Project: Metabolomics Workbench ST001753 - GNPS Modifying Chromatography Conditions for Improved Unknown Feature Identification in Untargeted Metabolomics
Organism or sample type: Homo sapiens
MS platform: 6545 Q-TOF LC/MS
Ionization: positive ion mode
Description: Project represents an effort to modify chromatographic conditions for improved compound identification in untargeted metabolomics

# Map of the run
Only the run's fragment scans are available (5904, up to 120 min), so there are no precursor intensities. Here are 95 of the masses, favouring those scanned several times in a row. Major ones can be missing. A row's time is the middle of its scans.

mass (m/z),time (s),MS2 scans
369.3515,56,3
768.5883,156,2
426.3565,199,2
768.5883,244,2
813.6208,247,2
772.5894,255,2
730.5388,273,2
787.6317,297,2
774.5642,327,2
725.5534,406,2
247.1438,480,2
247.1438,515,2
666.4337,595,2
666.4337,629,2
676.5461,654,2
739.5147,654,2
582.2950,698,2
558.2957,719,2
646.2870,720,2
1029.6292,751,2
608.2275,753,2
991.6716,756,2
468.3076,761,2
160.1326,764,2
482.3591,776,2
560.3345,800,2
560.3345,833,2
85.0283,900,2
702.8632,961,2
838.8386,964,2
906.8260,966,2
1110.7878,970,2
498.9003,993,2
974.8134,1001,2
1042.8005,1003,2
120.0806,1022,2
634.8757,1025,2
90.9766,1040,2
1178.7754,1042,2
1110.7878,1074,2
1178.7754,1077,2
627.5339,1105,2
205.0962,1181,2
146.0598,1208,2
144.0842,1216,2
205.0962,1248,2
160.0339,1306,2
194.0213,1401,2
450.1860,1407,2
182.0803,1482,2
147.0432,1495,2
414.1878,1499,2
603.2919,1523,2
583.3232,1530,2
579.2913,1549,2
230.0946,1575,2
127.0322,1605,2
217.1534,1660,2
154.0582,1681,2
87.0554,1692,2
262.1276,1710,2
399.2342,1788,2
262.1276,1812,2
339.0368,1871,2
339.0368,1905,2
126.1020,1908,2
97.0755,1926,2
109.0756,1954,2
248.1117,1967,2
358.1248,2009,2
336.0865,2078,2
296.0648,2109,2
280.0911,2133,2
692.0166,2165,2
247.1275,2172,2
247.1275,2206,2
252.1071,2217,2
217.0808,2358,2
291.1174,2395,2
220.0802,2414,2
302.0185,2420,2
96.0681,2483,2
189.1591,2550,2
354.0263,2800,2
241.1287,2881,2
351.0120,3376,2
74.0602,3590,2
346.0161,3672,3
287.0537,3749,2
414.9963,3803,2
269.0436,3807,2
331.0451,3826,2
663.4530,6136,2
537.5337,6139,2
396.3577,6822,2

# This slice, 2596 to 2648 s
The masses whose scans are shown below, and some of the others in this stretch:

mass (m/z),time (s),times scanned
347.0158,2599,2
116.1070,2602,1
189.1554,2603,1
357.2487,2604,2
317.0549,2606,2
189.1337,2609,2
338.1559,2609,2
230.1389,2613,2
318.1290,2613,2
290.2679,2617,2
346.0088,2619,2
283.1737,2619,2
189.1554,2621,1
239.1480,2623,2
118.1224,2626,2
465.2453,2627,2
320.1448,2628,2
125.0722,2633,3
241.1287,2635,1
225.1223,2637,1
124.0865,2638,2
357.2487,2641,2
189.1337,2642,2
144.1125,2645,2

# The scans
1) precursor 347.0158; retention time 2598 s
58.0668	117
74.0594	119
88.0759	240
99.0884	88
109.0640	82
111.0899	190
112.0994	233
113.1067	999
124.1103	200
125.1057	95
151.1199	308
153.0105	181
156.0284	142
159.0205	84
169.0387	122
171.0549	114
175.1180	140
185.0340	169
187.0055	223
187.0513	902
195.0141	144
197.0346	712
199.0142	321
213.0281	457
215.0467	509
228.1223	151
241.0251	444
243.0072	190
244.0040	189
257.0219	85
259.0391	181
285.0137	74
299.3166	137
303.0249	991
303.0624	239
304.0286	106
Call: Losses from the precursor: CO2 to 303.0249. Small ions: 113.1067 C6H13N2+, 88.0759 C4H10NO+, 74.0594 C3H8NO+. No confident formula. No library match.

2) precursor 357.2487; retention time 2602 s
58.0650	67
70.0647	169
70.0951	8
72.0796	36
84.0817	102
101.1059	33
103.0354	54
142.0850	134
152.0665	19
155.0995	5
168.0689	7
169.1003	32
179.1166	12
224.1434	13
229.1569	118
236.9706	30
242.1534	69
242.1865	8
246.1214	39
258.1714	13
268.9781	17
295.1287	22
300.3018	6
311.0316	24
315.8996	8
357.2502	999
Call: Tentative composition C17H33N4O4+.
Peaks: 357.2502 C17H33N4O4+ (precursor); 258.1714 C13H24NO4+; 242.1865 C12H24N3O2+; 242.1534 C16H20NO+; 224.1434 C16H18N+; 179.1166 C10H15N2O+; 169.1003 C13H13+; 152.0665 C3H10N3O4+; 84.0817 C5H10N+; 72.0796 C4H10N+; 70.0647 C4H8N+; 58.0650 C3H8N+
Candidates for C17H32N4O4 [M+H]+, with the chance of each: Lys-Pro-Ile, CCC(C)C(NC(=O)C1CCCN1C(=O)C(N)CCCCN)C(=O)O: 0.22; isoleucylprolyllysine, CCC(C)C(N)C(=O)N1CCCC1C(=O)NC(CCCCN)C(=O)O: 0.04; Lys-Ile-Pro, CCC(C)C(NC(=O)C(N)CCCCN)C(=O)N1CCCC1C(=O)O: 0.03; other: 0.71

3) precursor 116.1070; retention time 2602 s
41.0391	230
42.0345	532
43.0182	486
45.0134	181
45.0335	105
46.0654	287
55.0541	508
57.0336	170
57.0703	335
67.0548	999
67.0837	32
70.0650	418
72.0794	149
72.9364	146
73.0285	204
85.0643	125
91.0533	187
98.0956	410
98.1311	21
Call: Ion formula C6H14NO+; adduct and structure open.
Peaks: 98.0956 C6H12N+; 85.0643 C5H9O+; 72.0794 C4H10N+; 70.0650 C4H8N+; 67.0548 C5H7+; 57.0703 C4H9+; 57.0336 C3H5O+; 55.0541 C4H7+; 46.0654 C2H8N+; 45.0335 C2H5O+; 43.0182 C2H3O+; 42.0345 C2H4N+; 41.0391 C3H5+

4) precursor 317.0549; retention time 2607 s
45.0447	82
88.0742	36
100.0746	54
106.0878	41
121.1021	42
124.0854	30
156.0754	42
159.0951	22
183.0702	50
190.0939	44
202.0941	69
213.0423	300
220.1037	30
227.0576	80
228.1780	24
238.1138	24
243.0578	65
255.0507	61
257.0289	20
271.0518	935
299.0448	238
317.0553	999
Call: Losses from the precursor: H2O to 299.0448, CH2O2 to 271.0518. No confident formula. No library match.

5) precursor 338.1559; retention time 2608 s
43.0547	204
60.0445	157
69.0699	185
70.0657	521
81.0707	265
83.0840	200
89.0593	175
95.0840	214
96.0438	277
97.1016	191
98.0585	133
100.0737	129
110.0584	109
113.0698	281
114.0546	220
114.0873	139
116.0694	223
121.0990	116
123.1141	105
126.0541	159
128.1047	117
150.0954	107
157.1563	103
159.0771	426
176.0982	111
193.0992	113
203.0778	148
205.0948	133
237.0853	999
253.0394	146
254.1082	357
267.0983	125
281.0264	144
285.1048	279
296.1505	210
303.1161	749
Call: Ion C12H24N3O8+, likely [M+H]+ of C12H23N3O8; structure open.
Peaks: 303.1161 C12H19N2O7+; 267.0983 C12H15N2O5+; 237.0853 C11H13N2O4+; 159.0771 C6H11N2O3+; 126.0541 C6H8NO2+; 116.0694 C5H10NO2+; 114.0546 C5H8NO2+; 113.0698 C5H9N2O+; 97.1016 C7H13+; 96.0438 C5H6NO+; 89.0593 C4H9O2+; 81.0707 C6H9+; 70.0657 C4H8N+; 69.0699 C5H9+; 60.0445 C2H6NO+; 43.0547 C3H7+
Candidates for C12H23N3O8 [M+H]+, with the chance of each: NC(=O)NCCCC(NCC(=O)C(O)C(O)C(O)CO)C(=O)O (in silico): 0.11; NC(=O)NCCCC(NCC1(O)OC(CO)C(O)C1O)C(=O)O (in silico): 0.03; other: 0.86

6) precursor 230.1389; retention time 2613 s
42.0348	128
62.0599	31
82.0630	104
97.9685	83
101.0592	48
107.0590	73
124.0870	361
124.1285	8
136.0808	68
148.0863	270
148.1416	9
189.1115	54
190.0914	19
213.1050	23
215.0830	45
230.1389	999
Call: Ion formula C12H16N5+; adduct and structure open. Likely class: Diazines. This scan alone may not settle the call.
Peaks: 230.1389 C12H16N5+ (precursor); 148.0863 C8H10N3+; 124.0870 C6H10N3+; 42.0348 C2H4N+

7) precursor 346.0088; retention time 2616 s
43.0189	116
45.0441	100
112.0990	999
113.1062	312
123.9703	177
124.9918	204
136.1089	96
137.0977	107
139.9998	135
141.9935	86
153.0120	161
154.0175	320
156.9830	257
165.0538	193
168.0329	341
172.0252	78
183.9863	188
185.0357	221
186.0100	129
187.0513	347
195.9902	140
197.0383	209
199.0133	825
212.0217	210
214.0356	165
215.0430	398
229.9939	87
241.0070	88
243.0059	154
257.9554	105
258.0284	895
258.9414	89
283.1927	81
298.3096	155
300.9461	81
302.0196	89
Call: Small ions: 113.1062 C6H13N2+, 43.0189 C2H3O+. No confident formula. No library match.

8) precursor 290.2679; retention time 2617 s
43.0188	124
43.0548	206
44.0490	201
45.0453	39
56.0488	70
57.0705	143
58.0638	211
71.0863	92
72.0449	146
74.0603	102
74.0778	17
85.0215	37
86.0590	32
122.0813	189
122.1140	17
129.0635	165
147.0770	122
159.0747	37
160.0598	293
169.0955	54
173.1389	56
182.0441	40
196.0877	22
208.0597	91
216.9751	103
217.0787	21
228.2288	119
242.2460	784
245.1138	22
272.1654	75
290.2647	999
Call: Small ions: 122.0813 C4H12NO3+, 74.0603 C3H8NO+, 72.0449 C3H6NO+, 71.0863 C5H11+, 58.0638 C3H8N+, 57.0705 C4H9+, 56.0488 C3H6N+, 44.0490 C2H6N+, 43.0548 C3H7+, 43.0188 C2H3O+. No confident formula. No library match.

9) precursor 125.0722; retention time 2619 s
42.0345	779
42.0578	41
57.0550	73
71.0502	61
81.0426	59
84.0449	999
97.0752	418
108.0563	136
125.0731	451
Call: Tentative composition C6H9N2O+.
Peaks: 97.0752 C5H9N2+; 84.0449 C4H6NO+; 71.0502 C4H7O+; 42.0345 C2H4N+

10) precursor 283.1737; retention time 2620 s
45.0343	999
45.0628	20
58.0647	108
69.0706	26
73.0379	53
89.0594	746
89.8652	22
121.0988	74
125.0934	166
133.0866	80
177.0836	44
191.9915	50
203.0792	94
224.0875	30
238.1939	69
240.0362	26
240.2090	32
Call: [M+H]+ of C12H26O7, probably Hexaethylene glycol, OCCOCCOCCOCCOCCOCCO. This scan alone may not settle the call.
Peaks: 133.0866 C6H13O3+ from *CCOCCOCCO; 89.0594 C4H9O2+ from *CCOCCO; 45.0343 C2H5O+
Candidates for C12H26O7 [M+H]+, with the chance of each: Hexaethylene glycol, OCCOCCOCCOCCOCCOCCO: 0.79; other: 0.21

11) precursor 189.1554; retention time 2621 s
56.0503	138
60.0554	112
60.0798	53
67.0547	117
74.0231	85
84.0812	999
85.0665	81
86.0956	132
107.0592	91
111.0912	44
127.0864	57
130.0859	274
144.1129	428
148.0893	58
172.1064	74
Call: No confident formula. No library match.

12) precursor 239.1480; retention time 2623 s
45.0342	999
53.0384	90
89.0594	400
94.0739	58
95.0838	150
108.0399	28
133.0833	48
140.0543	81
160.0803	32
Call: Likely pentaethylene glycol, OCCOCCOCCOCCOCCO or a close isomer (C10H22O6, [M+H]+).
Peaks: 89.0594 C4H9O2+; 53.0384 C4H5+; 45.0342 C2H5O+
Candidates for C10H22O6 [M+H]+, with the chance of each: pentaethylene glycol, OCCOCCOCCOCCOCCO: 0.37; other: 0.63

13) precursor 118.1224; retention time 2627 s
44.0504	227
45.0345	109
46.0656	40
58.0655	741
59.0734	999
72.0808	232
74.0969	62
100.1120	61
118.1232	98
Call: [M+H]+ of C6H15NO, probably N,N-Diethylethanolamine, CCN(CC)CCO.
Peaks: 118.1232 C6H16NO+ (precursor); 100.1120 C6H14N+; 74.0969 C4H12N+; 72.0808 C4H10N+; 58.0655 C3H8N+; 45.0345 C2H5O+; 44.0504 C2H6N+
Candidates for C6H15NO [M+H]+, with the chance of each: N,N-Diethylethanolamine, CCN(CC)CCO: 0.80; other: 0.20

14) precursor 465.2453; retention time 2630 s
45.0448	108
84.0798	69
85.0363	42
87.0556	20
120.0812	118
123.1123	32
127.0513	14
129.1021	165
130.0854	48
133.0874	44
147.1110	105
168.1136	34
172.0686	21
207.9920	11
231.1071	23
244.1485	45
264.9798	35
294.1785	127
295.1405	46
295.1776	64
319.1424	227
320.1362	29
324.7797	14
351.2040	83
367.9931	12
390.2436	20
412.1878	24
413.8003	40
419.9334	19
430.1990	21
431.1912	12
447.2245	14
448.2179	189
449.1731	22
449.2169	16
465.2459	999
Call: Tentative composition C21H33N6O6+. This scan alone may not settle the call.
Peaks: 465.2459 C21H33N6O6+ (precursor); 449.2169 C20H29N6O6+; 448.2179 C21H30N5O6+; 351.2040 C17H27N4O4+; 320.1362 C14H18N5O4+; 295.1405 C13H19N4O4+; 231.1071 C8H15N4O4+; 168.1136 C8H14N3O+; 130.0854 C6H12NO2+; 129.1021 C6H13N2O+; 127.0513 C5H7N2O2+; 120.0812 C8H10N+; 87.0556 C3H7N2O+; 84.0798 C5H10N+

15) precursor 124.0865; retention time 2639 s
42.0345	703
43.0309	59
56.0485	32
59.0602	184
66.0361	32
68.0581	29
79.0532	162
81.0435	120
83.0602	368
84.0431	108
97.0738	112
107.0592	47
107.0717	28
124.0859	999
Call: Ion formula C6H10N3+; adduct and structure open.
Peaks: 124.0859 C6H10N3+ (precursor); 107.0592 C6H7N2+; 83.0602 C4H7N2+; 81.0435 C4H5N2+; 59.0602 C2H7N2+; 56.0485 C3H6N+; 42.0345 C2H4N+

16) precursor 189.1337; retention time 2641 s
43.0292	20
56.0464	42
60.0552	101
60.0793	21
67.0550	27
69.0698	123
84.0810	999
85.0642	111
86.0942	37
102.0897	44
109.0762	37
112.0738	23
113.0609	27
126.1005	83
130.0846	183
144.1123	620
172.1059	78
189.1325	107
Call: [M+H]+ of Homoarginine (C7H16N4O2); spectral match. N=C(N)NCCCCC(N)C(=O)O.
Peaks: 189.1325 C7H17N4O2+ (precursor); 144.1123 C6H14N3O+; 109.0762 C6H9N2+; 85.0642 C5H9O+; 84.0810 C5H10N+; 69.0698 C5H9+; 67.0550 C5H7+

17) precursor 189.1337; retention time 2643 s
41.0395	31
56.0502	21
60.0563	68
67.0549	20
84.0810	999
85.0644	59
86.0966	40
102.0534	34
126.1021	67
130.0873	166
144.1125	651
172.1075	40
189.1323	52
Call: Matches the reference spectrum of Homoarginine. Formula C7H16N4O2, ion [M+H]+, structure N=C(N)NCCCCC(N)C(=O)O.
Peaks: 189.1323 C7H17N4O2+ (precursor); 172.1075 C7H14N3O2+; 144.1125 C6H14N3O+; 130.0873 C6H12NO2+ from *CCCCC(N)C(=O)O; 126.1021 C6H12N3+; 86.0966 C5H12N+; 85.0644 C5H9O+; 84.0810 C5H10N+; 67.0549 C5H7+; 56.0502 C3H6N+

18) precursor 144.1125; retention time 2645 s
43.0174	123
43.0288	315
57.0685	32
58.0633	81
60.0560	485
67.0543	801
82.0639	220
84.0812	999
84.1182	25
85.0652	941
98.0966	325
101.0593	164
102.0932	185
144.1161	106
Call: Ion formula C6H14N3O+; adduct and structure open. May be an in-source fragment.
Peaks: 85.0652 C5H9O+; 84.0812 C5H10N+; 82.0639 C5H8N+; 67.0543 C5H7+; 43.0174 C2H3O+

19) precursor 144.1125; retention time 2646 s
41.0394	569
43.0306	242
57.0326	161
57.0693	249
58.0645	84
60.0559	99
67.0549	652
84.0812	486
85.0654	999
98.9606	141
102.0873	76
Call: Ion formula C6H14N3O+; adduct and structure open. May be an in-source fragment.
Peaks: 85.0654 C5H9O+; 84.0812 C5H10N+; 67.0549 C5H7+; 58.0645 C3H8N+; 57.0693 C4H9+; 57.0326 C3H5O+; 41.0394 C3H5+

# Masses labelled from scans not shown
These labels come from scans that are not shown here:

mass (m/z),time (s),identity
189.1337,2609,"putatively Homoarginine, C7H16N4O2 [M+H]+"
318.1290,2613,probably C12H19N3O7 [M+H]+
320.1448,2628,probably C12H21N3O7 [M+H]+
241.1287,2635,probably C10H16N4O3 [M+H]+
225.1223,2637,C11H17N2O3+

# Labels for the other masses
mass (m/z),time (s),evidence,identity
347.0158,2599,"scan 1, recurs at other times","unknown (perhaps background, or a peak's tail)"
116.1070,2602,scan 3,C6H14NO+
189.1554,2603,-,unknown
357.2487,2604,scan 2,tentatively C17H33N4O4+
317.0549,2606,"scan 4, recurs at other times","unknown (perhaps background, or a peak's tail)"
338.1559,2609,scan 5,probably C12H23N3O8 [M+H]+
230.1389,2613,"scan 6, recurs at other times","probably C12H16N5+ (perhaps background, or a peak's tail)"
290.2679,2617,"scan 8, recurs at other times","unknown (perhaps background, or a peak's tail)"
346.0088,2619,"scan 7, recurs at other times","unknown (perhaps background, or a peak's tail)"
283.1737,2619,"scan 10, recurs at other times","likely Hexaethylene glycol, C12H26O7 [M+H]+, usually a lab contaminant (perhaps background, or a peak's tail)"
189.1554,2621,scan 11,unknown
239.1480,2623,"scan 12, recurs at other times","likely pentaethylene glycol or an isomer, C10H22O6 [M+H]+, usually a lab contaminant (perhaps background, or a peak's tail)"
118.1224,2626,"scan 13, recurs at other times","likely N,N-Diethylethanolamine, C6H15NO [M+H]+, usually a lab contaminant (perhaps background, or a peak's tail)"
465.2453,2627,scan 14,tentatively C21H33N6O6+
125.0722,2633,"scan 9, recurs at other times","tentatively C6H9N2O+ (perhaps background, or a peak's tail)"
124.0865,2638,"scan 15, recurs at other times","C6H10N3+ (perhaps background, or a peak's tail)"
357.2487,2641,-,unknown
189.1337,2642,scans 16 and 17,"putatively Homoarginine, C7H16N4O2 [M+H]+"
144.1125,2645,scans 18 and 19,C6H14N3O+